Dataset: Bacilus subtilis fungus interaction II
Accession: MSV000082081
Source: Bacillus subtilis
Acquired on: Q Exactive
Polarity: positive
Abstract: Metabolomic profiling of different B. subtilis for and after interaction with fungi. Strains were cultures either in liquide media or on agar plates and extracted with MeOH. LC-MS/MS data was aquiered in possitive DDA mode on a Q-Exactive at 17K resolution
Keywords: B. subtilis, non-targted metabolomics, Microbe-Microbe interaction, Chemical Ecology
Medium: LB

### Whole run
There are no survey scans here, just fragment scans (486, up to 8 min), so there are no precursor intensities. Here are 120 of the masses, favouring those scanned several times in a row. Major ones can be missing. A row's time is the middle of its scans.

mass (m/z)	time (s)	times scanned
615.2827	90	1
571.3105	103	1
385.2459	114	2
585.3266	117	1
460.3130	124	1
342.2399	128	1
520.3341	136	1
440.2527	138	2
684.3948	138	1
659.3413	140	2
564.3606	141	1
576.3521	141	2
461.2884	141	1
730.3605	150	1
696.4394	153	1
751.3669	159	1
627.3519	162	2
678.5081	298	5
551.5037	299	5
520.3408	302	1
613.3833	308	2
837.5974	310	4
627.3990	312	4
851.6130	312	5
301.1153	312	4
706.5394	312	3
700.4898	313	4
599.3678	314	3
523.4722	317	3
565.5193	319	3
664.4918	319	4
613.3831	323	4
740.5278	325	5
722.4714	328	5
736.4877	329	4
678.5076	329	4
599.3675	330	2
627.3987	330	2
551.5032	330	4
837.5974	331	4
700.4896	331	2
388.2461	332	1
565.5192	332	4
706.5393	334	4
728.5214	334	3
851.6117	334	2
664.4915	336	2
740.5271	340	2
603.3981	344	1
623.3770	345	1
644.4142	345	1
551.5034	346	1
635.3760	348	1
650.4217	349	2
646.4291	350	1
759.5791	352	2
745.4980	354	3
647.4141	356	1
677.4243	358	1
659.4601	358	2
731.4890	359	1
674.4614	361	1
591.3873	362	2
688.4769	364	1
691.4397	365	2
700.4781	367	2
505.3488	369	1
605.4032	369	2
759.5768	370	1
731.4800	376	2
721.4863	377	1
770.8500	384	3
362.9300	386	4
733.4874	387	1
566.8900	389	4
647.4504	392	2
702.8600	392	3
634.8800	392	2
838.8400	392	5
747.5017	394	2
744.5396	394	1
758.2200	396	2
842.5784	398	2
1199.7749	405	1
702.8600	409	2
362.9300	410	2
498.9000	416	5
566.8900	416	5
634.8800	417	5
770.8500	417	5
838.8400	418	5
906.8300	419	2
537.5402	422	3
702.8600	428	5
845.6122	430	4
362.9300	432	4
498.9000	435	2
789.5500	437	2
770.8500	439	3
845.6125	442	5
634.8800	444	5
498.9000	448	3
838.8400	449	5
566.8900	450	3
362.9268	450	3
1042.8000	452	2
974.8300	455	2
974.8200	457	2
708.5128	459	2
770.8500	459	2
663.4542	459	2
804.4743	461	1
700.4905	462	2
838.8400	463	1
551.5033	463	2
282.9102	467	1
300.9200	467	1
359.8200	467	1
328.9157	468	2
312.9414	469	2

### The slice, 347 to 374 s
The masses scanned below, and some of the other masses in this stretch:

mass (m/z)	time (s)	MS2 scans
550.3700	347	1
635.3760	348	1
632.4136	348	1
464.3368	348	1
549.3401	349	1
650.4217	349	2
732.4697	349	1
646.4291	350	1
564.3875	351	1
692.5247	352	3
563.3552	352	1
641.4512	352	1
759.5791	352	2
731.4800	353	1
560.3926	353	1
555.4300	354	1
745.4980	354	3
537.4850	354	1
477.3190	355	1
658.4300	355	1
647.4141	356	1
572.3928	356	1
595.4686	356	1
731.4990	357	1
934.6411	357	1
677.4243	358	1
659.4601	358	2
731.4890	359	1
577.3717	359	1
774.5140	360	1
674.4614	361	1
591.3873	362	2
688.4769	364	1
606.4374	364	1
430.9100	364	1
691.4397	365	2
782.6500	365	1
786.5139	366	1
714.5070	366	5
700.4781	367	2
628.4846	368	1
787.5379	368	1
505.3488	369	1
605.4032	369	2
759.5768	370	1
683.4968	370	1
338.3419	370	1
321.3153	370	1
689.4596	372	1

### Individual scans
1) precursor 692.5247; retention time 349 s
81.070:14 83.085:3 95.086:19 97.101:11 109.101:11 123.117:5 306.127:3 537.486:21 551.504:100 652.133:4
Level 3: PE 32:0 | C37H74NO8P | [M+H]+.
Peaks:
81.070 = C6H9+
95.086 = C7H11+
97.101 = C7H13+
109.101 = C8H13+
123.117 = C9H15+
537.486 = C34H65O4+ (loss of C3H10NO4P)
551.504 = C35H67O4+ (loss of C2H8NO4P)

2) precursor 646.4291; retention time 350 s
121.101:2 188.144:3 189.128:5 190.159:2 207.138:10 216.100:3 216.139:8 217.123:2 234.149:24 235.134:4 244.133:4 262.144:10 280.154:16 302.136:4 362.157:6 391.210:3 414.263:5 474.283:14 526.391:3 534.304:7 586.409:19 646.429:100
Ion C35H61NNaO8+, likely [M+Na]+ of C35H61NO8; structure open.
Peaks:
121.101 = C9H13+
188.144 = C13H18N+
189.128 = C13H17O+
190.159 = C13H20N+
207.138 = C13H19O2+
216.100 = C11H15NNaO2+
216.139 = C14H18NO+
217.123 = C14H17O2+
234.149 = C14H20NO2+
235.134 = C14H19O3+
244.133 = C15H18NO2+
262.144 = C15H20NO3+
280.154 = C15H22NO4+
302.136 = C15H21NNaO4+
362.157 = C17H25NNaO6+
414.263 = C23H37NNaO4+
474.283 = C25H41NNaO6+ (loss of C10H20O2)
526.391 = C33H52NO4+
534.304 = C27H45NNaO8+ (loss of C8H16)
586.409 = C33H57NNaO6+ (loss of C2H4O2)
646.429 = C35H61NNaO8+ precursor

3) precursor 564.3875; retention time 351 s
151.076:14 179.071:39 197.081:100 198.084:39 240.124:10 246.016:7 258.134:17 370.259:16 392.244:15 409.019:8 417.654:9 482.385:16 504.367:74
Ion C30H55NNaO7+, likely [M+Na]+ of C30H55NO7; structure open. This scan alone may not settle the call.
Peaks:
151.076 = C9H11O2+
179.071 = C10H11O3+
197.081 = C10H13O4+
240.124 = C12H18NO4+
258.134 = C12H20NO5+
504.367 = C28H51NNaO5+ (loss of C2H4O2)

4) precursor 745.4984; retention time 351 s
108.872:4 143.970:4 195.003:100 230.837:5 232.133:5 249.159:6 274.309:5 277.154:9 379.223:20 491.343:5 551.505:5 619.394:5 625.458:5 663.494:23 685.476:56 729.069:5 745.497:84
Best ion formula, uncertain: C38H75NaO10P+.
Peaks:
195.003 = C3H9NaO6P+
277.154 = C11H27NaO4P+
379.223 = C16H37NaO6P+
551.505 = C35H67O4+ (loss of C3H8NaO6P)
619.394 = C30H61NaO9P+ (loss of C8H14O)
685.476 = C36H71NaO8P+ (loss of C2H4O2)
745.497 = C38H75NaO10P+ precursor

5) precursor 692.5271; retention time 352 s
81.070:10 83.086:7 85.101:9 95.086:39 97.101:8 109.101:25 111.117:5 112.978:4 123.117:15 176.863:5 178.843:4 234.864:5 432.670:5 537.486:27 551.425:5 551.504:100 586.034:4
PE 32:0, C37H74NO8P, [M+H]+; phosphatidylethanolamine by its class-specific fragments.
Peaks:
81.070 = C6H9+
83.086 = C6H11+
85.101 = C6H13+
95.086 = C7H11+
97.101 = C7H13+
109.101 = C8H13+
111.117 = C8H15+
123.117 = C9H15+
537.486 = C34H65O4+ (loss of C3H10NO4P)
551.504 = C35H67O4+ (loss of C2H8NO4P)

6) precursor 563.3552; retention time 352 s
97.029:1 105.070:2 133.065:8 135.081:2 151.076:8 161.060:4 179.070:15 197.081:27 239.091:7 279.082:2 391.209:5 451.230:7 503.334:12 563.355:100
Neutral losses: C2H4O2 to 503.334. Fragments with one fitting formula: 135.081 C9H11O+, 105.070 C8H9+.

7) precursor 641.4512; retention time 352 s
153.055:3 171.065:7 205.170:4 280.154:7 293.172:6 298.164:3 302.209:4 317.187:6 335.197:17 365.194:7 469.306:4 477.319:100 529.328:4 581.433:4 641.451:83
Best ion formula, uncertain: C36H62N2NaO6+. Another ion of the same compound would help confirm this.
Peaks:
171.065 = C8H11O4+
205.170 = C13H21N2+
280.154 = C15H22NO4+
302.209 = C17H29NNaO2+
365.194 = C18H30NaO6+
477.319 = C26H46NaO6+ (loss of C10H16N2)
641.451 = C36H62N2NaO6+ precursor

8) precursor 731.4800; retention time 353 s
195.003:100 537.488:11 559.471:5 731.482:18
Ion C37H73NaO10P+, likely [M+Na]+ of C37H73O10P; structure open. Likely class: Glycerophospholipids.
Peaks:
195.003 = C3H9NaO6P+
731.482 = C37H73NaO10P+ precursor

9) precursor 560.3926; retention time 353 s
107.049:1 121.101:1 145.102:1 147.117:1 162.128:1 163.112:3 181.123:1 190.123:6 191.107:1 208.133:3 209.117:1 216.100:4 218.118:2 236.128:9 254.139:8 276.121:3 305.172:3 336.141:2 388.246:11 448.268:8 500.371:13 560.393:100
Ion C31H55NNaO6+, likely [M+Na]+ of C31H55NO6; structure open. This scan alone may not settle the call.
Peaks:
107.049 = C7H7O+
121.101 = C9H13+
145.102 = C11H13+
147.117 = C11H15+
162.128 = C11H16N+
163.112 = C11H15O+
181.123 = C11H17O2+
190.123 = C12H16NO+
191.107 = C12H15O2+
208.133 = C12H18NO2+
209.117 = C12H17O3+
216.100 = C11H15NNaO2+
218.118 = C13H16NO2+
236.128 = C13H18NO3+
254.139 = C13H20NO4+
276.121 = C13H19NNaO4+
305.172 = C16H26NaO4+
336.141 = C15H23NNaO6+
388.246 = C21H35NNaO4+ (loss of C10H20O2)
448.268 = C23H39NNaO6+ (loss of C8H16)
500.371 = C29H51NNaO4+ (loss of C2H4O2)
560.393 = C31H55NNaO6+ precursor

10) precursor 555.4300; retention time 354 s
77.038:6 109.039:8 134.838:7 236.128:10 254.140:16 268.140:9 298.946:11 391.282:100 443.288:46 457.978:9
Fragments with one fitting formula: 109.039 C5H5N2O+, 77.038 C6H5+.

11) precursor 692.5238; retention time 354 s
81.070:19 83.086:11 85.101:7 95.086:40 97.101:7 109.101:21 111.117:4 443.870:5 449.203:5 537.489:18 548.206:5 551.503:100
Fragments are those of a phosphatidylethanolamine. Mass fits PE 32:0, C37H74NO8P, as [M+H]+.
Peaks:
81.070 = C6H9+
83.086 = C6H11+
85.101 = C6H13+
95.086 = C7H11+
97.101 = C7H13+
109.101 = C8H13+
111.117 = C8H15+
537.489 = C34H65O4+ (loss of C3H10NO4P)
551.503 = C35H67O4+ (loss of C2H8NO4P)

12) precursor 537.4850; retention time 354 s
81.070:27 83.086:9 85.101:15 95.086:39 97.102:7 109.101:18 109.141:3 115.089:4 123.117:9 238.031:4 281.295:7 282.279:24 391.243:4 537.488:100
Fragments with one fitting formula: 123.117 C9H15+, 109.101 C8H13+, 97.102 C7H13+, 95.086 C7H11+, 85.101 C6H13+, 83.086 C6H11+, 81.070 C6H9+.

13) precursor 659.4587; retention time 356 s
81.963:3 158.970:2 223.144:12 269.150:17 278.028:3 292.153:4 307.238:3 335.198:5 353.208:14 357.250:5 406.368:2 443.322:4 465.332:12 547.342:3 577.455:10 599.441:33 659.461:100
Ion C36H64N2NaO7+, likely [M+Na]+ of C36H64N2O7; structure open.
Peaks:
223.144 = C12H19N2O2+
269.150 = C13H21N2O4+
278.028 = C10H9NNaO7+
292.153 = C14H23NNaO4+
357.250 = C20H34N2NaO2+
406.368 = C26H48NO2+
599.441 = C34H60N2NaO5+ (loss of C2H4O2)
659.461 = C36H64N2NaO7+ precursor

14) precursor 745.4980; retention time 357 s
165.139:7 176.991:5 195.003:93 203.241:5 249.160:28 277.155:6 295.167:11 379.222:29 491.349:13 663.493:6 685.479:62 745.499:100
Best ion formula, uncertain: C38H75NaO10P+.
Peaks:
195.003 = C3H9NaO6P+
277.155 = C11H27NaO4P+
379.222 = C16H37NaO6P+
663.493 = C34H73NaO8P+ (loss of C4H2O2)
685.479 = C36H71NaO8P+ (loss of C2H4O2)
745.499 = C38H75NaO10P+ precursor

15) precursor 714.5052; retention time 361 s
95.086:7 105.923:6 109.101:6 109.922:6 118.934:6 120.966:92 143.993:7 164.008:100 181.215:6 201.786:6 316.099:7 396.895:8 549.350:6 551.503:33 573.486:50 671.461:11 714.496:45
Ion C37H74NNaO8P+, likely [M+Na]+ of C37H74NO8P; structure open.
Peaks:
95.086 = C7H11+
109.101 = C8H13+
143.993 = C4H2NO5+
164.008 = C2H8NNaO4P+
573.486 = C35H66NaO4+ (loss of C2H8NO4P)
671.461 = C35H69NaO8P+ (loss of C2H5N)

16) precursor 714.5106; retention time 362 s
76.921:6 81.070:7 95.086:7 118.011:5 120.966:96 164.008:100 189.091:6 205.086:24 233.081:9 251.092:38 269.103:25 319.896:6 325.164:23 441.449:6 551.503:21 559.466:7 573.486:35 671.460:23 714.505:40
Ion C37H74NNaO8P+, likely [M+Na]+ of C37H74NO8P; structure open. Likely class: Glycerophospholipids.
Peaks:
81.070 = C6H9+
95.086 = C7H11+
118.011 = CH5NNaO4+
164.008 = C2H8NNaO4P+
189.091 = C12H13O2+
205.086 = C12H13O3+
233.081 = C13H13O4+
251.092 = C13H15O5+
573.486 = C35H66NaO4+ (loss of C2H8NO4P)
671.460 = C35H69NaO8P+ (loss of C2H5N)
714.505 = C37H74NNaO8P+ precursor

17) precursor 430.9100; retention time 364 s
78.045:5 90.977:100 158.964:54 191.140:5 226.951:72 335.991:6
Reads as salt cluster ion.

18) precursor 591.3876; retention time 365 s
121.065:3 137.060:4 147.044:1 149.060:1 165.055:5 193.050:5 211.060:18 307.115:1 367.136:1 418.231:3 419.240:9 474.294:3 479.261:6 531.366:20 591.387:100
Ion C32H56NaO8+, likely [M+Na]+ of C32H56O8; structure open.
Peaks:
121.065 = C8H9O+
137.060 = C8H9O2+
147.044 = C9H7O2+
149.060 = C9H9O2+
165.055 = C9H9O3+
193.050 = C10H9O4+
211.060 = C10H11O5+
307.115 = C14H20NaO6+
367.136 = C16H24NaO8+
418.231 = C22H35NaO6+•
419.240 = C22H36NaO6+ (loss of C10H20O2)
474.294 = C26H43NaO6+•
479.261 = C24H40NaO8+ (loss of C8H16)
531.366 = C30H52NaO6+ (loss of C2H4O2)
591.387 = C32H56NaO8+ precursor

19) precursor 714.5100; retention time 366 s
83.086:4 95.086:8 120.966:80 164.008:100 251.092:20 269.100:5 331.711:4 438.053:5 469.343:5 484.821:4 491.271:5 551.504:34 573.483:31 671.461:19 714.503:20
Ion C37H74NNaO8P+, likely [M+Na]+ of C37H74NO8P; structure open. Likely class: Glycerophospholipids.
Peaks:
83.086 = C6H11+
95.086 = C7H11+
164.008 = C2H8NNaO4P+
251.092 = C13H15O5+
573.483 = C35H66NaO4+ (loss of C2H8NO4P)
671.461 = C35H69NaO8P+ (loss of C2H5N)
714.503 = C37H74NNaO8P+ precursor

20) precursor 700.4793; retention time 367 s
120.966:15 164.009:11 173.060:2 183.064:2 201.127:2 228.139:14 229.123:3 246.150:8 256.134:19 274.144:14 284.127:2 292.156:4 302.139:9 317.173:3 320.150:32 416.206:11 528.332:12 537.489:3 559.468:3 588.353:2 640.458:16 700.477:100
Neutral losses: C2H4O2 to 640.458.

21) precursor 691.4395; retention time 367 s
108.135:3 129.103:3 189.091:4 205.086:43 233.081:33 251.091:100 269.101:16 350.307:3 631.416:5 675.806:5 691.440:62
Ranked ion formulas (unconfirmed): C37H64NaO10+ 0.26.

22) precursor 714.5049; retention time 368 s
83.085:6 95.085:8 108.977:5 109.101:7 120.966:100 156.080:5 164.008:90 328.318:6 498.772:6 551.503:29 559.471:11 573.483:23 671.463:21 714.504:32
Composition C37H74NNaO8P+; not identified further.
Peaks:
83.085 = C6H11+
95.085 = C7H11+
109.101 = C8H13+
164.008 = C2H8NNaO4P+
671.463 = C35H69NaO8P+ (loss of C2H5N)
714.504 = C37H74NNaO8P+ precursor

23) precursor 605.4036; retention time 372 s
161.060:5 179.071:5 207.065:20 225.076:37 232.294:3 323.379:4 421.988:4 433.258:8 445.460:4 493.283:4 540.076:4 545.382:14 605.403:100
Best ion formula, uncertain: C33H58NaO8+.
Peaks:
161.060 = C10H9O2+
179.071 = C10H11O3+
207.065 = C11H11O4+
225.076 = C11H13O5+
433.258 = C23H38NaO6+ (loss of C10H20O2)
545.382 = C31H54NaO6+ (loss of C2H4O2)
605.403 = C33H58NaO8+ precursor

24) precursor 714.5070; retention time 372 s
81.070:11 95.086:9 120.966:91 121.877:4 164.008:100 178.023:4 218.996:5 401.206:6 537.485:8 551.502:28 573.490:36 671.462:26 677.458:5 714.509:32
Ion C37H74NNaO8P+, likely [M+Na]+ of C37H74NO8P; structure open.
Peaks:
81.070 = C6H9+
95.086 = C7H11+
164.008 = C2H8NNaO4P+
178.023 = C3H10NNaO4P+
401.206 = C18H35NaO6P+
537.485 = C32H66NaO4+ (loss of C5H8NO4P)
671.462 = C35H69NaO8P+ (loss of C2H5N)
714.509 = C37H74NNaO8P+ precursor

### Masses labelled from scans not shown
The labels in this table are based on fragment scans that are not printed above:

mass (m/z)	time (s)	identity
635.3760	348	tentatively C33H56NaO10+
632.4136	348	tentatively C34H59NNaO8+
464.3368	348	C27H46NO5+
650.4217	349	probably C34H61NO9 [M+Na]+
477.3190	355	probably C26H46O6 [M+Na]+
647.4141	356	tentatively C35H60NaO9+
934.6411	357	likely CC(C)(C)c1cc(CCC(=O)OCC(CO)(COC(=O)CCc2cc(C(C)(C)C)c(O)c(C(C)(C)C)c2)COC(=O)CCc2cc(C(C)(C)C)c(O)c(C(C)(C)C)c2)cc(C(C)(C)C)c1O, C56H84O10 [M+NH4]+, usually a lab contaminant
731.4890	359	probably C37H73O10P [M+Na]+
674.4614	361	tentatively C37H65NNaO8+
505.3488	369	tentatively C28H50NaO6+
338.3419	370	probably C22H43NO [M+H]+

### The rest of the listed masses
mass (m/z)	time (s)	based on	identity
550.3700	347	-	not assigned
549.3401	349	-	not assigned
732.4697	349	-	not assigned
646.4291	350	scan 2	probably C35H61NO8 [M+Na]+
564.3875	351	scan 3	probably C30H55NO7 [M+Na]+
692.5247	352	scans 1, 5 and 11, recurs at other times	PE 32:0, C37H74NO8P [M+H]+ (perhaps background, or a peak's tail)
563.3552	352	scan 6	not assigned
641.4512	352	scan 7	tentatively C36H62N2NaO6+
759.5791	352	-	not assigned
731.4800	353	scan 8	probably C37H73O10P [M+Na]+
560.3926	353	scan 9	probably C31H55NO6 [M+Na]+
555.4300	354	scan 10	not assigned
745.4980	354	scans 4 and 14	tentatively C38H75NaO10P+
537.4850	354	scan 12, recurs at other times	not assigned (perhaps background, or a peak's tail)
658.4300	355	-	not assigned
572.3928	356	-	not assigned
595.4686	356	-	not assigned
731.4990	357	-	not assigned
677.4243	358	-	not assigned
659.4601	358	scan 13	probably C36H64N2O7 [M+Na]+
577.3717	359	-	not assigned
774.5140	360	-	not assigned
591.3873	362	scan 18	probably C32H56O8 [M+Na]+
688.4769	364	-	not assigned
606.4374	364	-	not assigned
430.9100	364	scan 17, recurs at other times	probably a salt cluster ion (perhaps background, or a peak's tail)
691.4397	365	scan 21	not assigned
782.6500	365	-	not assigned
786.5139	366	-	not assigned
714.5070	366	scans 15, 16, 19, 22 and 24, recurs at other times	probably C37H74NO8P [M+Na]+ (perhaps background, or a peak's tail)
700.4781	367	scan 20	not assigned
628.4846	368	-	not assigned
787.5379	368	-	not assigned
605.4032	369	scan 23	tentatively C33H58NaO8+
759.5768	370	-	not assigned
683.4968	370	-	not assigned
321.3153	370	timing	probably [M+H-NH3]+ of the molecule that gives 338.3419 (C22H43NO)
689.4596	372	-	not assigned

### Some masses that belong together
- At 370 s, 2 masses probably come from one molecule, C22H43NO: 338.3419 [M+H]+ and 321.3153 [M+H-NH3]+.